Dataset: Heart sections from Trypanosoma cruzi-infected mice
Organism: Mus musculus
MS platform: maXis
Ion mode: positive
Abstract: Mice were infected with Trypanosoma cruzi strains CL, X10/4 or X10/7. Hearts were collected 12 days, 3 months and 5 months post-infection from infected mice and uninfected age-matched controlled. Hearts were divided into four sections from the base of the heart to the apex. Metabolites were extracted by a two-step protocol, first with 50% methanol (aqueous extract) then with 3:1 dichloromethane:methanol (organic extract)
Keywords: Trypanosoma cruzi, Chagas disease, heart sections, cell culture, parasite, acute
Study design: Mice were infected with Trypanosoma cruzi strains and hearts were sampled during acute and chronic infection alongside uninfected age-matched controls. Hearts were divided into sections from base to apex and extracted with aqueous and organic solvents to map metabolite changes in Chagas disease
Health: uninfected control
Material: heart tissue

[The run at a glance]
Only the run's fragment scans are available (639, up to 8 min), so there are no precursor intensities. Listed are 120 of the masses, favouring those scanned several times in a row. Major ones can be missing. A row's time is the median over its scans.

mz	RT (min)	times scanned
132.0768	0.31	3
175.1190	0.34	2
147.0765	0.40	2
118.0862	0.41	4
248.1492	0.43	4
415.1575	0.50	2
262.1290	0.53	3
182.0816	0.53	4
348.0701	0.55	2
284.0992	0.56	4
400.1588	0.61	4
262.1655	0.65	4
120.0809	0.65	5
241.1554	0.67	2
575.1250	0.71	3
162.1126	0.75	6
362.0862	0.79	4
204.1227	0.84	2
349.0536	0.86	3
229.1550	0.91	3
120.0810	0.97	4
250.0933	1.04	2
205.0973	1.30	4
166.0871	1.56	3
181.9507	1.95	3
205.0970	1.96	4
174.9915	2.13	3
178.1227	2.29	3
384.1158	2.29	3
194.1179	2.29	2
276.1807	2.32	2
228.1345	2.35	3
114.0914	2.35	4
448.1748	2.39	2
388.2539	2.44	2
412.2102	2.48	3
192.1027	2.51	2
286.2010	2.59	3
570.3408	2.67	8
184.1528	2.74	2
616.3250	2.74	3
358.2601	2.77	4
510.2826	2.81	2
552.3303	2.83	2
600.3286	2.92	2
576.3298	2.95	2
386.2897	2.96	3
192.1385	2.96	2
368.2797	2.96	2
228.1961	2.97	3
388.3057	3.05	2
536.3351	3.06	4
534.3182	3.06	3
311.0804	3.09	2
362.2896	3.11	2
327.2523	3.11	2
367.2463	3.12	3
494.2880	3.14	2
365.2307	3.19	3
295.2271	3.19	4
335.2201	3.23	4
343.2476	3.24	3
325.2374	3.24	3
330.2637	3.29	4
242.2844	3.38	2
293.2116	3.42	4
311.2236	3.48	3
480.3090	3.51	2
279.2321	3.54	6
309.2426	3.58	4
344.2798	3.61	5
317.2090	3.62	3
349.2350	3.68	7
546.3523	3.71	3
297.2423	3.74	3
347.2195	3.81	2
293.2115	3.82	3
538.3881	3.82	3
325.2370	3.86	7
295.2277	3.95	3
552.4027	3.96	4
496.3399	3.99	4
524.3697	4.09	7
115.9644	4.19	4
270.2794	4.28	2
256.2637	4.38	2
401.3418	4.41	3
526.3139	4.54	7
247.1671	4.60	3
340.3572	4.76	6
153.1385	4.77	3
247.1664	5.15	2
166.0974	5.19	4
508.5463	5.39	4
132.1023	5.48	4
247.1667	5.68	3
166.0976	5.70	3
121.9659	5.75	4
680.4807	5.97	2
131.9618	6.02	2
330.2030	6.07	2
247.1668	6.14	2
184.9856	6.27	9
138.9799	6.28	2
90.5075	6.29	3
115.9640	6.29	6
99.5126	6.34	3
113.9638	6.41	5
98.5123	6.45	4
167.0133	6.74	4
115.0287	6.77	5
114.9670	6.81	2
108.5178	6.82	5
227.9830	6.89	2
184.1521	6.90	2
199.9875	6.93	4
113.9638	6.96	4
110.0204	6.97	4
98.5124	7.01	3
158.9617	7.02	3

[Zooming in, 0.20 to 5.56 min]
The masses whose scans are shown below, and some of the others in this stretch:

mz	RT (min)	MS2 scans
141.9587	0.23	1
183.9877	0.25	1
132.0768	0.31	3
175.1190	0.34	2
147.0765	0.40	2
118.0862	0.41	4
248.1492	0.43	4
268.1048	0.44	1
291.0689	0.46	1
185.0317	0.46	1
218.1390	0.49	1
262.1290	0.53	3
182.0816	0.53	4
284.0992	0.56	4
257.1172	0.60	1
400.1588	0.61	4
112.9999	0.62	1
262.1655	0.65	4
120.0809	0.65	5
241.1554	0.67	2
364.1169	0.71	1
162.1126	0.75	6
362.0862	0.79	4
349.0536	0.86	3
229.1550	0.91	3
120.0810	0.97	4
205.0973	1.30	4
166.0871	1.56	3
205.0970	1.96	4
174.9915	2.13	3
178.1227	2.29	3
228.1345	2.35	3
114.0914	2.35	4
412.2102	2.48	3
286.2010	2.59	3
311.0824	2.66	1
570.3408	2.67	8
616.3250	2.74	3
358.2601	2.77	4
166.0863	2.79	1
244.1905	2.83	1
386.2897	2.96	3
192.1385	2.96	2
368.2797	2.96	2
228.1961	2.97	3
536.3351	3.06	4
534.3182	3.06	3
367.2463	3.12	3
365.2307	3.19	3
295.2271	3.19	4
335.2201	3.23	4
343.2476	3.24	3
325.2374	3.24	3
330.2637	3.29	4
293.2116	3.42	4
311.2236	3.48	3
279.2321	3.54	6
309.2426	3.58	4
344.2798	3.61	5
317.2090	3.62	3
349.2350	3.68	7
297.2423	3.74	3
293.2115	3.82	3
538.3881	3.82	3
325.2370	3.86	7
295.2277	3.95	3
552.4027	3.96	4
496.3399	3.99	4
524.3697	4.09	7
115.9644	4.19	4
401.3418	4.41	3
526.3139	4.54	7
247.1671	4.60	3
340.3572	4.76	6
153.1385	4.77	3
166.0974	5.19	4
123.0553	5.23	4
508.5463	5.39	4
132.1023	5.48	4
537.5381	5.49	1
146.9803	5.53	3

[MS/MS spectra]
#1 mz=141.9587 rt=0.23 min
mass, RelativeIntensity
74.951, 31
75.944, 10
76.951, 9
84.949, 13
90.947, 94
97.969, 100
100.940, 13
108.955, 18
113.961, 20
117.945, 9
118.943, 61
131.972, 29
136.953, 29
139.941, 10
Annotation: Reads as inorganic or metal-containing ion.

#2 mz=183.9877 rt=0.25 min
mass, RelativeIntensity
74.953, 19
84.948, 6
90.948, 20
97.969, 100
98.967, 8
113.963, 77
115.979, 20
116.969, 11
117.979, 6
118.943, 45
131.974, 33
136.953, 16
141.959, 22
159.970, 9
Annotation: Reads as inorganic or metal-containing ion.

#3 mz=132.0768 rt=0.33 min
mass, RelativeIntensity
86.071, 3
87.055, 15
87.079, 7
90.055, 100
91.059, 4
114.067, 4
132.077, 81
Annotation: Likely Creatine, CN(CC(=O)O)C(=N)N (C4H9N3O2, [M+H]+). A better scan would help confirm this.
Annotated peaks: 132.077 = C4H10N3O2+ precursor | 114.067 = C4H8N3O+ (loss of H2O) | 90.055 = C3H8NO2+ (loss of CH2N2) | 87.055 = C3H7N2O+ (loss of CH3NO)
Ranked candidates for C4H9N3O2 [M+H]+: Creatine, CN(CC(=O)O)C(=N)N: 0.79 | none of these: 0.21

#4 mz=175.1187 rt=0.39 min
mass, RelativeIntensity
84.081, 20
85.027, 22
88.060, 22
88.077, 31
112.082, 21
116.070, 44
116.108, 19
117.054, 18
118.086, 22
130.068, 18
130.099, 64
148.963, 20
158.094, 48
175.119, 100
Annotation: [M+H]+ of C6H14N4O2; a weak lead is Arginine, NC(N)=NCCCC(N)C(=O)O or something close to it.
Annotated peaks: 175.119 = C6H15N4O2+ precursor | 158.094 = C6H12N3O2+ (loss of NH3) | 130.099 = C5H12N3O+ (loss of CH3NO) | 118.086 = C5H12NO2+ (loss of CH3N3) | 116.070 = C5H10NO2+ (loss of CH5N3) | 88.077 = C4H10NO+ (loss of C2H5N3O) | 84.081 = C5H10N+ (loss of CH5N3O2)
Ranked candidates for C6H14N4O2 [M+H]+: Arginine, NC(N)=NCCCC(N)C(=O)O: 0.33 | none of these: 0.67

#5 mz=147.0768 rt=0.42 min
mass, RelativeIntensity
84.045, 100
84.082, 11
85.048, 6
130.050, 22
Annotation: C5H10N2O3, seen as [M+H]+. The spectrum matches Glutamine, C(CC(=N)O)C(N)C(=O)O (MSI level 2). Isomers are not excluded.
Annotated peaks: 130.050 = C5H8NO3+ (loss of NH3) | 84.045 = C4H6NO+ (loss of CH5NO2)

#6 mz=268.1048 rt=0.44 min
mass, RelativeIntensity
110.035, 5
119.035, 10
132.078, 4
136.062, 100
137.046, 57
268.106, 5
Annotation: Likely Adenosine, Nc1ncnc2c1ncn2C1OC(CO)C(O)C1O (C10H13N5O4, [M+H]+). Class: Purine nucleosides.
Annotated peaks: 268.106 = C10H14N5O4+ precursor | 137.046 = C5H5N4O+ | 136.062 = C5H6N5+ protonated adenine | 110.035 = C4H4N3O+
Ranked candidates for C10H13N5O4 [M+H]+: Adenosine, Nc1ncnc2c1ncn2C1OC(CO)C(O)C1O: 0.83 | none of these: 0.17

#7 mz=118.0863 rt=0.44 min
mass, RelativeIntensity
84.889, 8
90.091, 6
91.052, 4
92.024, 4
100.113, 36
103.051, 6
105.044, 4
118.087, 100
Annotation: Tentative composition C5H12NO2+. May be an in-source fragment.

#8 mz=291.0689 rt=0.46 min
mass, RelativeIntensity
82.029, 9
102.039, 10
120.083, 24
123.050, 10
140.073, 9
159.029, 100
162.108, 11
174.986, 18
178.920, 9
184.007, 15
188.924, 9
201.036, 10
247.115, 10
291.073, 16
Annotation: [M+Na]+ of C10H12N4O5; best candidate, uncertain: Inosine, O=c1nc[nH]c2c1ncn2C1OC(CO)C(O)C1O. A better scan would help confirm this.
Annotated peaks: 291.073 = C10H12N4NaO5+ precursor | 174.986 = C4N4NaO3+ | 140.073 = C7H10NO2+ | 120.083 = C8H10N+ | 82.029 = C4H4NO+
Ranked candidates for C10H12N4O5 [M+Na]+: Inosine, O=c1nc[nH]c2c1ncn2C1OC(CO)C(O)C1O: 0.68 | Allopurinol riboside, OCC1OC(n2ncc3c(O)ncnc32)C(O)C1O: 0.04 | none of these: 0.28

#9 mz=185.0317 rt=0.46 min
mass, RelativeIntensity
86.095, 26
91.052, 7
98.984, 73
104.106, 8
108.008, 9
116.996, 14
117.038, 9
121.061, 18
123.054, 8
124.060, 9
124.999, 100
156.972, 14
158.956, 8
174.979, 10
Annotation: Appears at about the same time as scan 5, and together they fit one molecule, C5H10N2O3, as [M+H]+ there and [M+K]+ here. From this scan alone: No formula scored well. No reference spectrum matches.

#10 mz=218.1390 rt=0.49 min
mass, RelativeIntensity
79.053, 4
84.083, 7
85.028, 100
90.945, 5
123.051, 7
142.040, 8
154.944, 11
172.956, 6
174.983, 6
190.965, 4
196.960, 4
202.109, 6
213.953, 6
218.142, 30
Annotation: Tentative composition C10H20NO4+.
Annotated peaks: 202.109 = C9H16NO4+ (loss of CH4) | 85.028 = C4H5O2+ | 79.053 = C6H7+

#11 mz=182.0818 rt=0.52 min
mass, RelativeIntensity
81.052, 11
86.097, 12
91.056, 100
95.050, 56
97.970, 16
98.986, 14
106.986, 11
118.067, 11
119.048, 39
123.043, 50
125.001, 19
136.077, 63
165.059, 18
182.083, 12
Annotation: Likely Tyrosine, NC(Cc1ccc(O)cc1)C(=O)O (C9H11NO3, [M+H]+).
Annotated peaks: 182.083 = C9H12NO3+ precursor | 136.077 = C8H10NO+ tyrosine immonium | 123.043 = C7H7O2+ (loss of C2H5NO) | 119.048 = C8H7O+ (loss of CH5NO2) | 118.067 = C8H8N+ (loss of CH2O2 + H2O) | 95.050 = C6H7O+ from *c1ccc(O)cc1 | 91.056 = C7H7+ benzyl/tropylium
Ranked candidates for C9H11NO3 [M+H]+: Tyrosine, NC(Cc1ccc(O)cc1)C(=O)O: 0.84 | none of these: 0.16

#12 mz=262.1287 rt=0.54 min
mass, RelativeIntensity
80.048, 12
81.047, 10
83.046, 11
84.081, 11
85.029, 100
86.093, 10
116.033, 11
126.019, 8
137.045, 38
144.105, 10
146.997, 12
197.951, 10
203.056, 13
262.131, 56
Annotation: Tentative composition C11H20NO6+.
Annotated peaks: 262.131 = C11H20NO6+ precursor | 203.056 = C8H11O6+ (loss of C3H9N) | 137.045 = C4H9O5+ | 126.019 = C5H4NO3+ | 116.033 = C4H6NO3+ | 85.029 = C4H5O2+ | 84.081 = C5H10N+ | 80.048 = C5H6N+

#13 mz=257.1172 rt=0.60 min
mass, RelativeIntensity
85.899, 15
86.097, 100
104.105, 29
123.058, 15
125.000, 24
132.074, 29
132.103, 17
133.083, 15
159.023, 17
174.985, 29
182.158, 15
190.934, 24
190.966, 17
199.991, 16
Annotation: Fragments with one fitting formula: 104.105 C5H14NO+, 86.097 C5H12N+. Often a marker: 104.105 (choline), 86.097 (leucine or isoleucine immonium); isomers are possible. No formula scored well. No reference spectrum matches.

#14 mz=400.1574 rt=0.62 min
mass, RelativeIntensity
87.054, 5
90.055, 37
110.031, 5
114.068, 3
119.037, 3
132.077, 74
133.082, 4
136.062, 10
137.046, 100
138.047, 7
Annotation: Fragments with one fitting formula: 90.055 C3H8NO2+, 87.054 C3H7N2O+. No formula scored well. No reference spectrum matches.

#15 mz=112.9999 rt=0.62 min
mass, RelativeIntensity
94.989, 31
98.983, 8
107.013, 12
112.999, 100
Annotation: [M+H]+ of CH5O4P; best candidate, uncertain: Methyl dihydrogen phosphate, COP(=O)(O)O.
Annotated peaks: 112.999 = CH6O4P+ precursor | 98.983 = H4O4P+ (loss of CH2) | 94.989 = CH4O3P+ (loss of H2O)
Ranked candidates for CH5O4P [M+H]+: Methyl dihydrogen phosphate, COP(=O)(O)O: 0.51 | (Hydroxymethyl)phosphonic acid, O=P(O)(O)CO: 0.17 | hydroperoxy(methyl)phosphinic acid, CP(=O)(O)OO: 0.04 | none of these: 0.28

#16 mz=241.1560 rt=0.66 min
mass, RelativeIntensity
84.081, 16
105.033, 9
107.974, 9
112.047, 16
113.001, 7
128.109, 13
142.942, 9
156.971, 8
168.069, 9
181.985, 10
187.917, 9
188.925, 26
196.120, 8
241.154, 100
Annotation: Tentative composition C12H21N2O3+. A better scan would help confirm this.

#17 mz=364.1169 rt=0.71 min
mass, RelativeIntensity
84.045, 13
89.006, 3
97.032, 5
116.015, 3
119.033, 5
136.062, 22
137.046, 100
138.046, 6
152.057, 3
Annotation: Formula candidates: C13H22N3O7S+ 0.11. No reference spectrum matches.

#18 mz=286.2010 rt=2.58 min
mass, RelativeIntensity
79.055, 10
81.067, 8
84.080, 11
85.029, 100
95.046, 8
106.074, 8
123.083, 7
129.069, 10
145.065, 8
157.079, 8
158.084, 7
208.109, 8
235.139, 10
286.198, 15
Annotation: Composition C15H28NO4+; not identified further.
Annotated peaks: 145.065 = C10H9O+ | 129.069 = C10H9+ | 85.029 = C4H5O2+ | 84.080 = C5H10N+ | 79.055 = C6H7+

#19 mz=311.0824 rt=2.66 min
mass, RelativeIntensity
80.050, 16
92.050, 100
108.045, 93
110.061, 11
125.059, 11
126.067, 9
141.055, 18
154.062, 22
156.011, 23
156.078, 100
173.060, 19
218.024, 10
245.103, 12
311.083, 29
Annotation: [M+H]+, C12H14N4O4S, N(c1cc(OC)nc(OC)n1)S(=O)(=O)c1ccc(N)cc1, Sulfadimethoxine [level 2].
Annotated peaks: 311.083 = C12H15N4O4S+ precursor | 245.103 = C12H13N4O2+ (loss of H2O2S) | 218.024 = C6H8N3O4S+ from *S(=O)(=O)Nc1cc(OC)nc(OC)n1 | 156.078 = C6H10N3O2+ from *Nc1cc(OC)nc(OC)n1 | 156.011 = C6H6NO2S+ from *S(=O)(=O)c1ccc(N)cc1 | 154.062 = C6H8N3O2+ from *Nc1cc(OC)nc(OC)n1 | 141.055 = C7H9O3+ | 126.067 = C5H8N3O+ | 125.059 = C7H9O2+ | 108.045 = C6H6NO+ | 92.050 = C6H6N+ from *c1ccc(N)cc1 | 80.050 = C5H6N+

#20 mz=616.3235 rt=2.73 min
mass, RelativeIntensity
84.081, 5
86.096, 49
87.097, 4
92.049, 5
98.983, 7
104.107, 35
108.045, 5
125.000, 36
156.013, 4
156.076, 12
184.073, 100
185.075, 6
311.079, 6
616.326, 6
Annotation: Composition C30H51NO10P+; not identified further.
Annotated peaks: 616.326 = C30H51NO10P+ precursor | 184.073 = C5H15NO4P+ | 125.000 = C2H6O4P+ | 108.045 = C6H6NO+ | 104.107 = C5H14NO+ | 98.983 = H4O4P+ | 92.049 = C6H6N+ | 86.096 = C5H12N+ | 84.081 = C5H10N+
Ranked candidates for C30H50NO10P [M+H]+: CCCCCC(O)C=CC1C(=O)C=CC1CC=CCCCC(=O)OC(COC(C)=O)COP(=O)([O-])OCC[N+](C)(C)C: 0.07 | CCCCCC(O)C=CC1C(=O)C=CC1CC=CCCCC(=O)OCC(COP(=O)([O-])OCC[N+](C)(C)C)OC(C)=O: 0.06 | none of these: 0.87

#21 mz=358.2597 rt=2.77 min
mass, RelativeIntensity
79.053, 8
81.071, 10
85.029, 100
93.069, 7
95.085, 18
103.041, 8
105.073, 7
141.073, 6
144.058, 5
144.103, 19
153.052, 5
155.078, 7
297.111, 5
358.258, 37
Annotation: Level 3: CAR 12:1;O | C19H35NO5 | [M+H]+. Only the carbons, unsaturation and extra oxygens of the chain are known.
Annotated peaks: 358.258 = C19H36NO5+ precursor | 144.103 = C7H14NO2+ | 95.085 = C7H11+ | 93.069 = C7H9+ | 85.029 = C4H5O2+ | 81.071 = C6H9+ | 79.053 = C6H7+

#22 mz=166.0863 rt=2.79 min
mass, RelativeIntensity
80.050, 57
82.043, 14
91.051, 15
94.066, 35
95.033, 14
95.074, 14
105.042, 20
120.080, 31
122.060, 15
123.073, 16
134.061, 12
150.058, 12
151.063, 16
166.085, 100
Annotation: Likely formula C9H11NO2 ([M+H]+, ion C9H12NO2+).
Annotated peaks: 166.085 = C9H12NO2+ precursor | 134.061 = C8H8NO+ (loss of CH4O) | 122.060 = C7H8NO+ (loss of C2H4O) | 120.080 = C8H10N+ (loss of CH2O2) | 94.066 = C6H8N+ (loss of C3H4O2) | 80.050 = C5H6N+ (loss of C4H6O2)
Ranked candidates for C9H11NO2 [M+H]+: 3,6-dimethyl-1,3-dihydrofuro[3,4-c]pyridin-7-ol, Cc1ncc2c(c1O)COC2C: 0.05 | 5-(3-Pyridyl)-2-hydroxytetrahydrofuran, OC1CCC(c2cccnc2)O1: 0.05 | 7-methoxy-6-methyl-1,3-dihydrofuro[3,4-c]pyridine, COc1c(C)ncc2c1COC2 (in silico): 0.03 | none of these: 0.87

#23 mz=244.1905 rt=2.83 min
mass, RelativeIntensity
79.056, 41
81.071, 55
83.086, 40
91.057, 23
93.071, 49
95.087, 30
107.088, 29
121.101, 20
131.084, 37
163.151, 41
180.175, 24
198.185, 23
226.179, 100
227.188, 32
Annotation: Composition C13H26NO3+; not identified further.
Annotated peaks: 226.179 = C13H24NO2+ (loss of H2O) | 198.185 = C12H24NO+ (loss of CH2O2) | 180.175 = C12H22N+ (loss of CH2O2 + H2O) | 131.084 = C10H11+ | 121.101 = C9H13+ | 95.087 = C7H11+ | 93.071 = C7H9+ | 83.086 = C6H11+ | 81.071 = C6H9+
Ranked candidates for C13H25NO3 [M+H]+: N-Undecanoylglycine, CCCCCCCCCCC(=O)NCC(=O)O: 0.14 | none of these: 0.86

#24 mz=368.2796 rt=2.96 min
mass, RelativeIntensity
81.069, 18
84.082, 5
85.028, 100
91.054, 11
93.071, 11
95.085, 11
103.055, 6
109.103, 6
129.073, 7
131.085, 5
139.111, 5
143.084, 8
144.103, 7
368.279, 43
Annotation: Composition C21H38NO4+; not identified further.
Annotated peaks: 368.279 = C21H38NO4+ precursor | 144.103 = C7H14NO2+ | 143.084 = C11H11+ | 139.111 = C9H15O+ | 131.085 = C10H11+ | 109.103 = C8H13+ | 103.055 = C8H7+ | 95.085 = C7H11+ | 93.071 = C7H9+ | 91.054 = C7H7+ | 85.028 = C4H5O2+ | 84.082 = C5H10N+ | 81.069 = C6H9+

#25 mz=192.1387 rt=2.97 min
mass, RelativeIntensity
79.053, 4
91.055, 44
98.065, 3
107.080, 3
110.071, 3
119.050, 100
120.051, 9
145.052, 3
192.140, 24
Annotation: Composition C12H18NO+; not identified further.
Annotated peaks: 192.140 = C12H18NO+ precursor | 119.050 = C8H7O+ (loss of C4H11N) | 91.055 = C7H7+ | 79.053 = C6H7+

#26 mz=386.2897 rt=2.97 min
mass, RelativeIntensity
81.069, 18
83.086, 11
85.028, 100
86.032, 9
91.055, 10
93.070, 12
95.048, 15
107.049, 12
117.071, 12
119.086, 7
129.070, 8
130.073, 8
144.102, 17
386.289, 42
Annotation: Fragments are those of a acylcarnitine. Mass fits CAR 14:1;O, C21H39NO5, as [M+H]+. Only the carbons, unsaturation and extra oxygens of the chain are known.
Annotated peaks: 386.289 = C21H40NO5+ precursor | 144.102 = C7H14NO2+ | 129.070 = C10H9+ | 119.086 = C9H11+ | 117.071 = C9H9+ | 107.049 = C7H7O+ | 95.048 = C6H7O+ | 93.070 = C7H9+ | 91.055 = C7H7+ | 85.028 = C4H5O2+ | 83.086 = C6H11+ | 81.069 = C6H9+

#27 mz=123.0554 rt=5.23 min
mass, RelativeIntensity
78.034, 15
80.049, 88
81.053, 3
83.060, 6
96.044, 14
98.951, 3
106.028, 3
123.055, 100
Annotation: Likely Nicotinamide, NC(=O)c1cccnc1 (C6H6N2O, [M+H]+).
Annotated peaks: 123.055 = C6H7N2O+ precursor | 96.044 = C5H6NO+ (loss of HCN) | 80.049 = C5H6N+ (loss of HNCO) | 78.034 = C5H4N+ (loss of CH3NO)
Ranked candidates for C6H6N2O [M+H]+: Nicotinamide, NC(=O)c1cccnc1: 0.89 | none of these: 0.11

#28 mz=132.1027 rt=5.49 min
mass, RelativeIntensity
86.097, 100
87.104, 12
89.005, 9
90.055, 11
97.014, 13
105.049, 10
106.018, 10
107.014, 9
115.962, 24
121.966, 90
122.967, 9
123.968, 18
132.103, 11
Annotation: [M+H]+ of C6H13NO2; a weak lead is Leucine, CC(C)CC(N)C(=O)O or something close to it.

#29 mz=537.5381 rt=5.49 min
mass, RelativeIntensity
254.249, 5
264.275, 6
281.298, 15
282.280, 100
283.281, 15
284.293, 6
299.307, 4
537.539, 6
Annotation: [M+H]+ of C34H68N2O2; a weak lead is N-[2-(hexadecanoylamino)ethyl]hexadecanamide, CCCCCCCCCCCCCCCC(=O)NCCNC(=O)CCCCCCCCCCCCCCC or something close to it.
Annotated peaks: 537.539 = C34H69N2O2+ precursor | 299.307 = C18H39N2O+ | 284.293 = C18H38NO+ | 282.280 = C18H36NO+ | 281.298 = C18H37N2+ | 254.249 = C16H32NO+

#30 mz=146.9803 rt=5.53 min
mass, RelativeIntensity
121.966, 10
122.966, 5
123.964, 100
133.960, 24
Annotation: Reads as inorganic or metal-containing ion.

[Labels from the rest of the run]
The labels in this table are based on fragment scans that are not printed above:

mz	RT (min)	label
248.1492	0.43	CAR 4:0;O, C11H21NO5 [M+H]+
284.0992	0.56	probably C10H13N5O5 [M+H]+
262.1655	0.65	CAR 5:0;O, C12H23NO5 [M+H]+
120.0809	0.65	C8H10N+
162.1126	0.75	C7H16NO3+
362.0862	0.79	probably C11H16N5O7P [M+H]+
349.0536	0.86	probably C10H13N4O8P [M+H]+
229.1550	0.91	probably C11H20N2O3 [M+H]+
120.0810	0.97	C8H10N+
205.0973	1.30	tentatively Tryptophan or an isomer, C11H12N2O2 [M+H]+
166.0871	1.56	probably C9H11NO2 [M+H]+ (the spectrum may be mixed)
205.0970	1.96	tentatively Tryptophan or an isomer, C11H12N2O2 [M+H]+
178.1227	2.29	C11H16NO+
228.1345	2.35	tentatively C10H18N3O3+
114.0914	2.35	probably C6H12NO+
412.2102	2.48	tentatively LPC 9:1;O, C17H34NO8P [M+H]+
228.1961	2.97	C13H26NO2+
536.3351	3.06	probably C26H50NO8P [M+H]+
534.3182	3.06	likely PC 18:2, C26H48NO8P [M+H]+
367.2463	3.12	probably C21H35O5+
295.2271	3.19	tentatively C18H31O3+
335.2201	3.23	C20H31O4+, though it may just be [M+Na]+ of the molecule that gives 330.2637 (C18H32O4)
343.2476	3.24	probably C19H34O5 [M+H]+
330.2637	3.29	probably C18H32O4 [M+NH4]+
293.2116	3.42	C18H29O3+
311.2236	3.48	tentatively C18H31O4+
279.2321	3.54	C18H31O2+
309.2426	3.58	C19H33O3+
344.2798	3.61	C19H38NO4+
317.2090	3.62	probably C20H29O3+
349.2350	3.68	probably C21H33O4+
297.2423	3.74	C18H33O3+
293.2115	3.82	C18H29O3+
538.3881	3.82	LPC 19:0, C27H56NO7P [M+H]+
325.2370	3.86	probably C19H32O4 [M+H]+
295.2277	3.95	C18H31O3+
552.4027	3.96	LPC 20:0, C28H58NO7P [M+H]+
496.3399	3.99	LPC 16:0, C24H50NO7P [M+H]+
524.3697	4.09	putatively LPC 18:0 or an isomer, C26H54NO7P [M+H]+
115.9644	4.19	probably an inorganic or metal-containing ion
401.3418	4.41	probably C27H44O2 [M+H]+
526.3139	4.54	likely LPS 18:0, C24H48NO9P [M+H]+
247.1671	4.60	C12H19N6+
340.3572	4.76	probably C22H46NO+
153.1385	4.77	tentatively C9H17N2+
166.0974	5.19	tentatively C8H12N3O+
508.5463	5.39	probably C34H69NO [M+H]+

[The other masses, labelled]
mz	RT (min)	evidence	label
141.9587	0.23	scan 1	probably an inorganic or metal-containing ion
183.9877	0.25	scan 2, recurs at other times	probably an inorganic or metal-containing ion (perhaps background, or a peak's tail)
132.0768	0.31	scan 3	likely Creatine, C4H9N3O2 [M+H]+
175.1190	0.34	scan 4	tentatively Arginine or an isomer, C6H14N4O2 [M+H]+
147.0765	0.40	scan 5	putatively Glutamine, C5H10N2O3 [M+H]+
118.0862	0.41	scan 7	tentatively C5H12NO2+
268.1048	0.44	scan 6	likely Adenosine, C10H13N5O4 [M+H]+
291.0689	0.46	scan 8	tentatively Inosine, C10H12N4O5 [M+Na]+
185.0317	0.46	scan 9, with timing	probably [M+K]+ of the molecule that gives 147.0765 (putatively Glutamine)
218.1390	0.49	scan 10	tentatively C10H20NO4+
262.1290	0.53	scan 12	tentatively C11H20NO6+
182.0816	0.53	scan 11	likely Tyrosine, C9H11NO3 [M+H]+
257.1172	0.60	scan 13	unlabelled
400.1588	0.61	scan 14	unlabelled
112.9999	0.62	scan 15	tentatively Methyl dihydrogen phosphate, CH5O4P [M+H]+
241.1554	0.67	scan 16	tentatively C12H21N2O3+
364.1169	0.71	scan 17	unlabelled
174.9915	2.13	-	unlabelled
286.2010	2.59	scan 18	C15H28NO4+
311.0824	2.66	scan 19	putatively Sulfadimethoxine, C12H14N4O4S [M+H]+, often an added standard
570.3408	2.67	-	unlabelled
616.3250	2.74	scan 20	C30H51NO10P+
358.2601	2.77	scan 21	CAR 12:1;O, C19H35NO5 [M+H]+
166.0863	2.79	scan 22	probably C9H11NO2 [M+H]+
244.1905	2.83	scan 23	C13H26NO3+
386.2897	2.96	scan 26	CAR 14:1;O, C21H39NO5 [M+H]+
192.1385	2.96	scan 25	C12H18NO+
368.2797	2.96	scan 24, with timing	probably [M+H-H2O]+ of the molecule that gives 386.2897 (CAR 14:1;O)
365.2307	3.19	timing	probably [M+Na]+ of the molecule that gives 343.2476 (C19H34O5)
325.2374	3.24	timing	probably [M+H-H2O]+ of the molecule that gives 343.2476 (C19H34O5)
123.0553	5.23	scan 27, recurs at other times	likely Nicotinamide, C6H6N2O [M+H]+ (perhaps background, or a peak's tail)
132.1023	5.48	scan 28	tentatively Leucine or an isomer, C6H13NO2 [M+H]+
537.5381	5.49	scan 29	tentatively N-[2-(hexadecanoylamino)ethyl]hexadecanamide or an isomer, C34H68N2O2 [M+H]+, usually a lab contaminant
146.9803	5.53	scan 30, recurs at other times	probably an inorganic or metal-containing ion (perhaps background, or a peak's tail)

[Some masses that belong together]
- At 0.40 min, 2 masses probably come from one molecule, putatively Glutamine (C5H10N2O3): 147.0765 [M+H]+ and 185.0317 [M+K]+.
- At 2.96 min, 2 masses probably come from one molecule, CAR 14:1;O (C21H39NO5): 386.2897 [M+H]+ and 368.2797 [M+H-H2O]+.
- At 3.24 min, 3 masses probably come from one molecule, C19H34O5: 343.2476 [M+H]+, 365.2307 [M+Na]+ and 325.2374 [M+H-H2O]+.